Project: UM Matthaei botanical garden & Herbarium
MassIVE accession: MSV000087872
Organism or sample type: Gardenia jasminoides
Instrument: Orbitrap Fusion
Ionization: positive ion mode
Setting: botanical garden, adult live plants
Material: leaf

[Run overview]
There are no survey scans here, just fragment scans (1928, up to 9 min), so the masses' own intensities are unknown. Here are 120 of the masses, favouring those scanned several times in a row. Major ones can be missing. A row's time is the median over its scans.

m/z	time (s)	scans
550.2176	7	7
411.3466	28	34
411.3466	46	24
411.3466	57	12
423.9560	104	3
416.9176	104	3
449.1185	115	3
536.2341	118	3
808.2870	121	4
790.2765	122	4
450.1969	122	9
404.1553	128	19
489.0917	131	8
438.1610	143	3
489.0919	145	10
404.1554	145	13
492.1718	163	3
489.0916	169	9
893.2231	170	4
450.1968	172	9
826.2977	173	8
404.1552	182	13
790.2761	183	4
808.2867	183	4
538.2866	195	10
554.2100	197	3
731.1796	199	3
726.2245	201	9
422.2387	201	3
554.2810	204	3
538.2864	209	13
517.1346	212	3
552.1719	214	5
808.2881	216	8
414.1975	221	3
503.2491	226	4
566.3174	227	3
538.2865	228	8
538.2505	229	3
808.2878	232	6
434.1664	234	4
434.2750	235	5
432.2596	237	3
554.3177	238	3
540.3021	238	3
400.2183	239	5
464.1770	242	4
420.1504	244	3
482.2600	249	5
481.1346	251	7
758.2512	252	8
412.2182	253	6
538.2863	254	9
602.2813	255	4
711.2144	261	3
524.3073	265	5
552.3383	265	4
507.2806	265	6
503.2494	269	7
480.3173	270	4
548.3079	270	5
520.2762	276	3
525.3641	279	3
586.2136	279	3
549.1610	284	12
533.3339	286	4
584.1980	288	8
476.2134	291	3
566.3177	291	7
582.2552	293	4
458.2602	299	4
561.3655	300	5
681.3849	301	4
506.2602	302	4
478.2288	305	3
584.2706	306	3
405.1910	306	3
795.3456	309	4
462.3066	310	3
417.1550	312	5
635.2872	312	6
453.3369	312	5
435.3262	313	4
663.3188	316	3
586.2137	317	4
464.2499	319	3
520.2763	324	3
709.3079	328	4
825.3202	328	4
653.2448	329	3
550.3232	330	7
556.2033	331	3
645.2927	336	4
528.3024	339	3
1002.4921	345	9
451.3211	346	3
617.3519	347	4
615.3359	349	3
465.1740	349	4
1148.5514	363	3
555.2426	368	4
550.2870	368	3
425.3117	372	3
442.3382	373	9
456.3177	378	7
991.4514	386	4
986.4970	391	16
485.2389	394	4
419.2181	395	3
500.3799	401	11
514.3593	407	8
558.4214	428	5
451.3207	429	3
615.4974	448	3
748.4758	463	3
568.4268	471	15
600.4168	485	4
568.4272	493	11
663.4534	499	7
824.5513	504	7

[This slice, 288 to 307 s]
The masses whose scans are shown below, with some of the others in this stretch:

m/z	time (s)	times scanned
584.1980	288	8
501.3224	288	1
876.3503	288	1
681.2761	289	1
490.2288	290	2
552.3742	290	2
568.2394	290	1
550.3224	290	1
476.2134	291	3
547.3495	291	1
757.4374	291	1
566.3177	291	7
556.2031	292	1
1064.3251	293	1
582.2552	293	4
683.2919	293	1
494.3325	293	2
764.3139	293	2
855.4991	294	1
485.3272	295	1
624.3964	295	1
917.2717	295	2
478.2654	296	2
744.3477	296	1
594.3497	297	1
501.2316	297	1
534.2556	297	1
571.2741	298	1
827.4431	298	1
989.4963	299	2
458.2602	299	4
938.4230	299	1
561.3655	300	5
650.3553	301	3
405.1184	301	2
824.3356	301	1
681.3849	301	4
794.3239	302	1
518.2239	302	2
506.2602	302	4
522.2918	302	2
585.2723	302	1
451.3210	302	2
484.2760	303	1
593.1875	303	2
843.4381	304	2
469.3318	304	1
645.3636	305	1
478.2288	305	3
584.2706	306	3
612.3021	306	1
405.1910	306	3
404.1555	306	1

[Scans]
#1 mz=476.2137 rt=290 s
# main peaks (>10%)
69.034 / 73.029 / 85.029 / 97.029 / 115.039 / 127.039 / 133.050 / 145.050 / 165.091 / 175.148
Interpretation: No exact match. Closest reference: a known compound, CC(C)=CCc1cc(OC2OC(COC3OCC(O)(CO)C3O)C(O)C(O)C2O)ccc1O ([M+NH4]+ 490.2283), shifted by -14.0157 (-CH2). 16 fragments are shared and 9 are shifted. That gives C21H30O11 ([M+NH4]+). Treat the relationship as a lead only.
Assigned peaks: 69.034 C4H5O+; 73.029 C3H5O2+; 85.029 C4H5O2+; 97.029 C5H5O2+; 115.039 C5H7O3+; 127.039 C6H7O3+; 133.050 C5H9O4+; 145.050 C6H9O4+; 165.091 C10H13O2+

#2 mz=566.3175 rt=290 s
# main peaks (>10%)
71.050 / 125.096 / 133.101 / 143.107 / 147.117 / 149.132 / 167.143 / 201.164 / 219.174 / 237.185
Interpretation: C26H48NO12+; most likely C26H44O12 as [M+NH4]+. No structure assigned. Estimated probability 0.99.
Assigned peaks: 71.050 C4H7O+; 125.096 C8H13O+; 133.101 C10H13+; 143.107 C8H15O2+; 147.117 C11H15+; 149.132 C11H17+; 167.143 C11H19O+; 201.164 C15H21+; 219.174 C15H23O+; 237.185 C15H25O2+

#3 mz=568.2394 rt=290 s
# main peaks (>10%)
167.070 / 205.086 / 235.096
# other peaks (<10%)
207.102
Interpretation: C27H38NO12+; most likely C27H34O12 as [M+NH4]+. No structure assigned. Estimated probability 0.99. Likely class: Lignan glycosides.
Candidates for C27H34O12 [M+NH4]+, with the chance of each: Eucommin A, COc1cc(C2OCC3C(c4cc(OC)c(OC5OC(CO)C(O)C(O)C5O)c(OC)c4)OCC23)ccc1O (0.29); Isoeucommin A, COc1cc(C2OCC3C(c4cc(OC)c(O)c(OC)c4)OCC23)ccc1OC1OC(CO)C(O)C(O)C1O (0.06); not listed (0.65)
Assigned peaks: 167.070 C9H11O3+; 205.086 C12H13O3+; 207.102 C12H15O3+; 235.096 C13H15O4+

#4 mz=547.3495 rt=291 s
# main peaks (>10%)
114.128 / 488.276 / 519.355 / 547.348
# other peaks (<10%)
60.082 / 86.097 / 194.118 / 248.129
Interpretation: Neutral losses: CO to 519.355, C3H9N to 488.276. Small ions: 114.128 C7H16N+. Candidate ion formulas, none certain: C29H47N4O6+, score 0.23.

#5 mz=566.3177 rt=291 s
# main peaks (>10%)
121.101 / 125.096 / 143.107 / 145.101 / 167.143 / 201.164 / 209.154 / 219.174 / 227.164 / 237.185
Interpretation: C26H48NO12+; most likely C26H44O12 as [M+NH4]+. No structure assigned. Estimated probability 0.95.
Assigned peaks: 121.101 C9H13+; 125.096 C8H13O+; 143.107 C8H15O2+; 145.101 C11H13+; 167.143 C11H19O+; 201.164 C15H21+; 209.154 C13H21O2+; 219.174 C15H23O+; 227.164 C13H23O3+; 237.185 C15H25O2+

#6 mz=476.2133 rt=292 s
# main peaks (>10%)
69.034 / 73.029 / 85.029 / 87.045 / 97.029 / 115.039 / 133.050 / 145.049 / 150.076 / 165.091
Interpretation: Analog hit: Darendoside A | OCC1OC(OCCc2ccc(O)cc2)C(OC2OCC(O)(CO)C2O)C(O)C1O | [M+NH4]+ | delta +26.0157 | +C2H2. (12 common, 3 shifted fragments) Formula C21H30O11, [M+NH4]+. The link is tentative.
Assigned peaks: 69.034 C4H5O+; 73.029 C3H5O2+; 85.029 C4H5O2+; 87.045 C4H7O2+; 97.029 C5H5O2+; 115.039 C5H7O3+; 133.050 C5H9O4+; 145.049 C6H9O4+; 150.076 C5H12NO4+

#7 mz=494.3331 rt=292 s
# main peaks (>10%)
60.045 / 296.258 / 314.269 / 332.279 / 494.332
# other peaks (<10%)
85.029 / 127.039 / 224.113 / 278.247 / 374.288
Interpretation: C24H48NO9+; most likely C24H47NO9 as [M+H]+. No structure assigned. Estimated probability 0.97. Likely class: Fatty Acyls.
Assigned peaks: 60.045 C2H6NO+; 85.029 C4H5O2+; 296.258 C18H34NO2+; 314.269 C18H36NO3+; 332.279 C18H38NO4+; 494.332 C24H48NO9+ (precursor)

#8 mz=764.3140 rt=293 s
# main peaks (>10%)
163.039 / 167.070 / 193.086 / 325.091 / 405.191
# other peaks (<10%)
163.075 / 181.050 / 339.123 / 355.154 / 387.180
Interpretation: C37H50NO16+; most likely C37H46O16 as [M+NH4]+. No structure assigned. This scan alone may not settle the call. Estimated probability 0.86.
Candidates for C37H46O16 [M+NH4]+, with the chance of each: COc1cc(C(O)C(CO)Oc2c(OC)cc(C3Oc4c(OC)cc(C=CCO)cc4C3COC3OC(CO)C(O)C(O)C3O)cc2OC)ccc1O (0.10); not listed (0.90)
Assigned peaks: 163.039 C9H7O3+; 163.075 C10H11O2+; 167.070 C9H11O3+; 181.050 C9H9O4+; 193.086 C11H13O3+; 325.091 C15H17O8+; 339.123 C20H19O5+; 355.154 C21H23O5+; 387.180 C22H27O6+; 405.191 C22H29O7+

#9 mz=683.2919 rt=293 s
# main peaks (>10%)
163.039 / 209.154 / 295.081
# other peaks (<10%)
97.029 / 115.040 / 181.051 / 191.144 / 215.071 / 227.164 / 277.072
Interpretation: Tentative composition C33H47O15+. Estimated probability 0.79.
Assigned peaks: 97.029 C5H5O2+; 163.039 C9H7O3+; 209.154 C13H21O2+; 227.164 C13H23O3+; 295.081 C14H15O7+

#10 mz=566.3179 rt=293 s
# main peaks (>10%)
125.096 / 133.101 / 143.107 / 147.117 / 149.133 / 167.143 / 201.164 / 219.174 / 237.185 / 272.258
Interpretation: Composition C26H48NO12+; not identified further. Estimated probability 0.99.
Assigned peaks: 125.096 C8H13O+; 133.101 C10H13+; 143.107 C8H15O2+; 147.117 C11H15+; 149.133 C11H17+; 167.143 C11H19O+; 201.164 C15H21+; 219.174 C15H23O+; 237.185 C15H25O2+; 272.258 C16H34NO2+

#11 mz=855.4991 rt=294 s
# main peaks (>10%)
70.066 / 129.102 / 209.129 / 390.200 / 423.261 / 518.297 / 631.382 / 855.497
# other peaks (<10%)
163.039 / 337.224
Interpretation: Small ions: 129.102 C6H13N2O+.

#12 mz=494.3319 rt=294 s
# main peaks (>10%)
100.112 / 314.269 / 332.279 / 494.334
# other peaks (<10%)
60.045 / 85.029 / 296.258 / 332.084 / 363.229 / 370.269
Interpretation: C24H48NO9+; most likely C24H47NO9 as [M+H]+. No structure assigned. This scan alone may not settle the call. Estimated probability 0.89.
Assigned peaks: 60.045 C2H6NO+; 100.112 C6H14N+; 296.258 C18H34NO2+; 314.269 C18H36NO3+; 332.279 C18H38NO4+; 494.334 C24H48NO9+ (precursor)

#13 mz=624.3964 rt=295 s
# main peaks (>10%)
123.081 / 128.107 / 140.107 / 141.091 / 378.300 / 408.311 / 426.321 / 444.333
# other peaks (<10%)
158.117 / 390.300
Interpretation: Tentative composition C30H58NO12+. Estimated probability 0.51.
Assigned peaks: 123.081 C8H11O+; 128.107 C7H14NO+; 140.107 C8H14NO+; 141.091 C8H13O2+; 158.117 C8H16NO2+; 426.321 C24H44NO5+; 444.333 C24H46NO6+

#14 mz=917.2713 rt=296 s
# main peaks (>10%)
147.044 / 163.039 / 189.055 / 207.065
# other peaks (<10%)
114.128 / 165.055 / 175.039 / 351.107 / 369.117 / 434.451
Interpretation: Composition C43H49O22+; not identified further. Estimated probability 0.95. Likely class: Cinnamic acids and derivatives.
Assigned peaks: 147.044 C9H7O2+; 163.039 C9H7O3+; 165.055 C9H9O3+; 175.039 C10H7O3+; 189.055 C11H9O3+; 207.065 C11H11O4+; 351.107 C17H19O8+; 369.117 C17H21O9+

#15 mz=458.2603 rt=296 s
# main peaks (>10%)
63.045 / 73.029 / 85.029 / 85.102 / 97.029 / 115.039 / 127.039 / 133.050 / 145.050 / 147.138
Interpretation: C19H40NO11+; most likely C19H36O11 as [M+NH4]+. No structure assigned. Estimated probability 0.96.
Candidates for C19H36O11 [M+NH4]+, with the chance of each: CCCCCCOCCOC1OC(COC2OCC(O)C(O)C2O)C(O)C(O)C1O (in silico) (0.10); not listed (0.90)
Assigned peaks: 63.045 C2H7O2+; 73.029 C3H5O2+; 85.029 C4H5O2+; 85.102 C6H13+; 97.029 C5H5O2+; 115.039 C5H7O3+; 127.039 C6H7O3+; 133.050 C5H9O4+; 145.050 C6H9O4+; 147.138 C8H19O2+

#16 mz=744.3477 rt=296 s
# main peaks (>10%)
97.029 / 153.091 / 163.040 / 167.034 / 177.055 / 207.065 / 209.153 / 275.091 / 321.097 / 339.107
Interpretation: Small ions: 153.091 C9H13O2+, 97.029 C5H5O2+.

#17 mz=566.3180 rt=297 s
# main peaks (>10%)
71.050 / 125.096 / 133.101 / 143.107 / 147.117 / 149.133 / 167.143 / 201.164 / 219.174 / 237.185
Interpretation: C26H48NO12+; most likely C26H44O12 as [M+NH4]+. No structure assigned. Estimated probability 0.99.
Assigned peaks: 71.050 C4H7O+; 125.096 C8H13O+; 133.101 C10H13+; 143.107 C8H15O2+; 147.117 C11H15+; 149.133 C11H17+; 167.143 C11H19O+; 201.164 C15H21+; 219.174 C15H23O+; 237.185 C15H25O2+

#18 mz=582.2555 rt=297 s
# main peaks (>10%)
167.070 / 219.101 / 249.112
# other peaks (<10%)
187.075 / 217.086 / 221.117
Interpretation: C28H40NO12+; most likely C28H36O12 as [M+NH4]+. No structure assigned. Estimated probability 0.99. Likely class: Lignan glycosides.
Assigned peaks: 167.070 C9H11O3+; 219.101 C13H15O3+; 221.117 C13H17O3+; 249.112 C14H17O4+

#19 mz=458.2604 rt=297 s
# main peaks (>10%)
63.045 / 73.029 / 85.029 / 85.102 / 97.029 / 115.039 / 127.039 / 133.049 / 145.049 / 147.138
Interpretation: C19H40NO11+; most likely C19H36O11 as [M+NH4]+. No structure assigned. Estimated probability 0.94.
Candidates for C19H36O11 [M+NH4]+, with the chance of each: CCCCCCOCCOC1OC(COC2OCC(O)C(O)C2O)C(O)C(O)C1O (in silico) (0.10); not listed (0.90)
Assigned peaks: 63.045 C2H7O2+; 73.029 C3H5O2+; 85.029 C4H5O2+; 85.102 C6H13+; 97.029 C5H5O2+; 115.039 C5H7O3+; 127.039 C6H7O3+; 133.049 C5H9O4+; 145.049 C6H9O4+; 147.138 C8H19O2+

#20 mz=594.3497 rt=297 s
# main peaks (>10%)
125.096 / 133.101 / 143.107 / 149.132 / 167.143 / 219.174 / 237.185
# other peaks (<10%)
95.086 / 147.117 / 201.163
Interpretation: Tentative composition C28H52NO12+. This scan alone may not settle the call. Estimated probability 0.80.
Assigned peaks: 95.086 C7H11+; 125.096 C8H13O+; 133.101 C10H13+; 143.107 C8H15O2+; 147.117 C11H15+; 149.132 C11H17+; 167.143 C11H19O+; 201.163 C15H21+; 219.174 C15H23O+; 237.185 C15H25O2+

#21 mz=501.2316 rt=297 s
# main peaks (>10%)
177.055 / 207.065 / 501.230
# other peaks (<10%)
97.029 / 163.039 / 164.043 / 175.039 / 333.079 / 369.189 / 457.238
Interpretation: Tentative composition C24H37O11+. This scan alone may not settle the call. Estimated probability 0.71.
Assigned peaks: 97.029 C5H5O2+; 163.039 C9H7O3+; 175.039 C10H7O3+; 177.055 C10H9O3+; 207.065 C11H11O4+; 501.230 C24H37O11+ (precursor)

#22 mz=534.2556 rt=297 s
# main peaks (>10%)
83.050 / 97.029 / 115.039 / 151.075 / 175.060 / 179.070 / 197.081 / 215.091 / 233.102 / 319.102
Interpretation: C24H40NO12+; most likely C24H36O12 as [M+NH4]+. No structure assigned. Estimated probability 0.78.
Assigned peaks: 83.050 C5H7O+; 97.029 C5H5O2+; 115.039 C5H7O3+; 151.075 C9H11O2+; 175.060 C7H11O5+; 179.070 C10H11O3+; 197.081 C10H13O4+; 215.091 C10H15O5+; 233.102 C10H17O6+; 319.102 C13H19O9+

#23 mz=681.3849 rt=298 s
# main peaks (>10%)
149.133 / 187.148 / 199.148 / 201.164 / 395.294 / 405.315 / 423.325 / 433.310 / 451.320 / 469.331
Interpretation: C36H57O12+; most likely C36H56O12 as [M+H]+. No structure assigned. Estimated probability 0.97.
Assigned peaks: 149.133 C11H17+; 187.148 C14H19+; 199.148 C15H19+; 201.164 C15H21+; 395.294 C27H39O2+; 405.315 C29H41O+; 423.325 C29H43O2+; 451.320 C30H43O3+; 469.331 C30H45O4+

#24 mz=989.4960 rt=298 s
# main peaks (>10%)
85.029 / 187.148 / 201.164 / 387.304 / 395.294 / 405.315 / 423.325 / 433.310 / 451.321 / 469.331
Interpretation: [M+H]+ of C48H76O21; a weak lead is CC1(C)CCC2(C(=O)OC3OC(CO)C(O)C(O)C3O)CCC3(C)C(=CCC4C5(C)CC(O)C(OC6OC(CO)C(O)C(OC7OC(C(=O)O)C(O)C(O)C7O)C6O)C(C)(CO)C5CCC43C)C2C1 or something close to it. Estimated probability 0.52. Likely class: Prenol lipids.
Assigned peaks: 85.029 C4H5O2+; 187.148 C14H19+; 201.164 C15H21+; 387.304 C29H39+; 395.294 C27H39O2+; 405.315 C29H41O+; 423.325 C29H43O2+; 433.310 C30H41O2+; 451.321 C30H43O3+; 469.331 C30H45O4+

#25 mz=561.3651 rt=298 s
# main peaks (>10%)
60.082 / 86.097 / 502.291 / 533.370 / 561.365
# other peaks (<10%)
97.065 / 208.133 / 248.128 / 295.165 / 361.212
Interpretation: Tentative composition C30H49N4O6+. Estimated probability 0.73.
Assigned peaks: 60.082 C3H10N+; 86.097 C5H12N+; 97.065 C6H9O+; 208.133 C12H18NO2+; 248.128 C14H18NO3+; 295.165 C15H23N2O4+; 361.212 C20H29N2O4+; 502.291 C27H40N3O6+ (loss of C3H9N); 533.370 C29H49N4O5+ (loss of CO); 561.365 C30H49N4O6+ (precursor)

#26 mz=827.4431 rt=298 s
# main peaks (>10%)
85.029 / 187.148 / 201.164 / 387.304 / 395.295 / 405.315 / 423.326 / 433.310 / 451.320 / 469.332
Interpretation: C42H67O16+; most likely C42H66O16 as [M+H]+. No structure assigned. Estimated probability 0.98.
Assigned peaks: 85.029 C4H5O2+; 187.148 C14H19+; 201.164 C15H21+; 387.304 C29H39+; 395.295 C27H39O2+; 405.315 C29H41O+; 423.326 C29H43O2+; 433.310 C30H41O2+; 451.320 C30H43O3+; 469.332 C30H45O4+

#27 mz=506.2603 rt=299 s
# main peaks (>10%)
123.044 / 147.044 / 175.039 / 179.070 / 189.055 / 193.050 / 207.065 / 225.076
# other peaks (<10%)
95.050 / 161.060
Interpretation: C23H40NO11+; most likely C23H36O11 as [M+NH4]+. No structure assigned. Estimated probability 0.99. Likely class: Prenol lipids.
Assigned peaks: 95.050 C6H7O+; 123.044 C7H7O2+; 147.044 C9H7O2+; 161.060 C10H9O2+; 175.039 C10H7O3+; 179.070 C10H11O3+; 189.055 C11H9O3+; 193.050 C10H9O4+; 207.065 C11H11O4+; 225.076 C11H13O5+

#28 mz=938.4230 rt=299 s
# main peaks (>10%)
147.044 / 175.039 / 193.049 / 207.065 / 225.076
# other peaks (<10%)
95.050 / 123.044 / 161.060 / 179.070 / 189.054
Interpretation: [2M+NH4]+ of C21H32O11; a weak lead is CCCCOC1C=C(CO)C2C(OC3OC(CO)C(O)C(O)C3O)OC=C(C(=O)OC)C12 or something close to it. Another ion of the same compound would help confirm this. Estimated probability 0.51.
Assigned peaks: 123.044 C7H7O2+; 147.044 C9H7O2+; 175.039 C10H7O3+; 179.070 C10H11O3+; 189.054 C11H9O3+; 193.049 C10H9O4+; 207.065 C11H11O4+; 225.076 C11H13O5+

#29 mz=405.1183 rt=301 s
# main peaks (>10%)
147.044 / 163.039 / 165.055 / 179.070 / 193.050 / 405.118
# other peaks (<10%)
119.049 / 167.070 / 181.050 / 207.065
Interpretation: C20H21O9+; most likely C20H20O9 as [M+H]+. No structure assigned. Estimated probability 0.85.
Assigned peaks: 119.049 C8H7O+; 147.044 C9H7O2+; 163.039 C9H7O3+; 165.055 C9H9O3+; 167.070 C9H11O3+; 179.070 C10H11O3+; 181.050 C9H9O4+; 193.050 C10H9O4+; 207.065 C11H11O4+; 405.118 C20H21O9+ (precursor)

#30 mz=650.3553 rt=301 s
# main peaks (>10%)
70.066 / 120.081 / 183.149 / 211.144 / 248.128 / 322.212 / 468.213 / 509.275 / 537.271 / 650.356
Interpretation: Small ions: 120.081 C8H10N+.

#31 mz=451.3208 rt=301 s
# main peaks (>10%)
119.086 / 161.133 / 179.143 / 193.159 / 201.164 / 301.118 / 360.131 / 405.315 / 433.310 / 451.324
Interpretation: Neutral losses: H2O to 433.310, CH2O2 to 405.315. Small ions: 161.133 C12H17+, 119.086 C9H11+.

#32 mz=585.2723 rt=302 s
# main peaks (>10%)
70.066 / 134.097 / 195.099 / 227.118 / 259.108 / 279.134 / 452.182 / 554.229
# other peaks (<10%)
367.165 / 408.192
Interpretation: Tentative composition C28H42NO12+. What was isolated is the M+1 isotope of that ion. Estimated probability 0.73.

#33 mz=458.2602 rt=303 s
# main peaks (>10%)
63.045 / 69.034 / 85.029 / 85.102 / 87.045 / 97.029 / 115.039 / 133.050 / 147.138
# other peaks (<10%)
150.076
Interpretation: C19H40NO11+; most likely C19H36O11 as [M+NH4]+. No structure assigned. Estimated probability 0.98.
Assigned peaks: 63.045 C2H7O2+; 69.034 C4H5O+; 85.029 C4H5O2+; 85.102 C6H13+; 87.045 C4H7O2+; 97.029 C5H5O2+; 115.039 C5H7O3+; 133.050 C5H9O4+; 147.138 C8H19O2+; 150.076 C5H12NO4+

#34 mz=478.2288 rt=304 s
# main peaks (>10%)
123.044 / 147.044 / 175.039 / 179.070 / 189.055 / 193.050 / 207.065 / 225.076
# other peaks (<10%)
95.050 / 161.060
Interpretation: [M+NH4]+ of C21H32O11; a weak lead is CCCCOC1C=C(CO)C2C(OC3OC(CO)C(O)C(O)C3O)OC=C(C(=O)OC)C12 or something close to it. Estimated probability 0.52. Likely class: Prenol lipids.
Candidates for C21H32O11 [M+NH4]+, with the chance of each: CCCCOC1C=C(CO)C2C(OC3OC(CO)C(O)C(O)C3O)OC=C(C(=O)OC)C12 (0.13); CCCCOC1C=C(CO)C2C(OCC3OC(O)C(O)C(O)C3O)OC=C(C(=O)OC)C12 (0.09); CCCCOCC1=CC(O)C2C(C(=O)OC)=COC(OC3OC(CO)C(O)C(O)C3O)C12 (0.05); not listed (0.73)
Assigned peaks: 95.050 C6H7O+; 123.044 C7H7O2+; 147.044 C9H7O2+; 161.060 C10H9O2+; 175.039 C10H7O3+; 179.070 C10H11O3+; 189.055 C11H9O3+; 193.050 C10H9O4+; 207.065 C11H11O4+; 225.076 C11H13O5+

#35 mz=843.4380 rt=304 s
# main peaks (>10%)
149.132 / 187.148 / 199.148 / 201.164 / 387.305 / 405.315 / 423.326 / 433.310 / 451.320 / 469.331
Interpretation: C42H67O17+; most likely C42H66O17 as [M+H]+. No structure assigned. Estimated probability 0.97.
Assigned peaks: 149.132 C11H17+; 187.148 C14H19+; 199.148 C15H19+; 201.164 C15H21+; 387.305 C29H39+; 405.315 C29H41O+; 423.326 C29H43O2+; 433.310 C30H41O2+; 451.320 C30H43O3+; 469.331 C30H45O4+

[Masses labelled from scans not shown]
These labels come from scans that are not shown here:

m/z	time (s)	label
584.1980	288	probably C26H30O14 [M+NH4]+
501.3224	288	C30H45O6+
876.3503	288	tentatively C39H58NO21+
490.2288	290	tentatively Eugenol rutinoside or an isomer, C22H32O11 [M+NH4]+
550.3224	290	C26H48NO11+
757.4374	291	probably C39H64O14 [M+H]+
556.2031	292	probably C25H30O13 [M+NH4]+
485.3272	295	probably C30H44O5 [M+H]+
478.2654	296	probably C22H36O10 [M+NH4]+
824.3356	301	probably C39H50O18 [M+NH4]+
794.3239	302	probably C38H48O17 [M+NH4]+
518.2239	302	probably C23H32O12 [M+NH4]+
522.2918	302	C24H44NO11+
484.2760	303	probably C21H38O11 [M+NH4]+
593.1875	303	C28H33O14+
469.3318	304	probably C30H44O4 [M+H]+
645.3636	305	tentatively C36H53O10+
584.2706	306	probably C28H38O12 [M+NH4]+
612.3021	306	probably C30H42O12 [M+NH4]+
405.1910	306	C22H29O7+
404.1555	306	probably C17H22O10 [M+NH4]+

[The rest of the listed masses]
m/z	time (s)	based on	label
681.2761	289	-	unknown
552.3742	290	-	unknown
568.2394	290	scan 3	probably C27H34O12 [M+NH4]+
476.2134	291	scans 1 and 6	probably C21H30O11 [M+NH4]+
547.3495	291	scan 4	unknown
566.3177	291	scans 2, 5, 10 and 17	probably C26H44O12 [M+NH4]+
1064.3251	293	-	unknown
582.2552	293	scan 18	probably C28H36O12 [M+NH4]+
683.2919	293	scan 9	tentatively C33H47O15+
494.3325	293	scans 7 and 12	probably C24H47NO9 [M+H]+
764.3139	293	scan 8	probably C37H46O16 [M+NH4]+
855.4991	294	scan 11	unknown
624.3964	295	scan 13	tentatively C30H58NO12+
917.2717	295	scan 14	C43H49O22+
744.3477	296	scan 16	unknown
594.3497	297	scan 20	tentatively C28H52NO12+
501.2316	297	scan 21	tentatively C24H37O11+
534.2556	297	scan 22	probably C24H36O12 [M+NH4]+
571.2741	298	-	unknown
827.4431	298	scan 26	probably C42H66O16 [M+H]+
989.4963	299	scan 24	tentatively CC1(C)CCC2(C(=O)OC3OC(CO)C(O)C(O)C3O)CCC3(C)C(=CCC4C5(C)CC(O)C(OC6OC(CO)C(O)C(OC7OC(C(=O)O)C(O)C(O)C7O)C6O)C(C)(CO)C5CCC43C)C2C1 or an isomer, C48H76O21 [M+H]+
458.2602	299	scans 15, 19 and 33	probably C19H36O11 [M+NH4]+
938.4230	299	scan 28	tentatively CCCCOC1C=C(CO)C2C(OC3OC(CO)C(O)C(O)C3O)OC=C(C(=O)OC)C12 or an isomer, C21H32O11 [2M+NH4]+
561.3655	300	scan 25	tentatively C30H49N4O6+
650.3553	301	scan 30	unknown
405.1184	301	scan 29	probably C20H20O9 [M+H]+
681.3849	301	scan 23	probably C36H56O12 [M+H]+
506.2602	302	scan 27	probably C23H36O11 [M+NH4]+
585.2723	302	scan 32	perhaps an isotope peak of C28H42NO12+
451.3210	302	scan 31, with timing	probably [M+H-H2O]+ of the molecule that gives 469.3318 (C30H44O4)
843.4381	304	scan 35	probably C42H66O17 [M+H]+
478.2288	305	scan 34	tentatively CCCCOC1C=C(CO)C2C(OC3OC(CO)C(O)C(O)C3O)OC=C(C(=O)OC)C12 or an isomer, C21H32O11 [M+NH4]+

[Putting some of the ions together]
- At 304 s, 2 masses probably come from one molecule, C30H44O4: 469.3318 [M+H]+ and 451.3210 [M+H-H2O]+.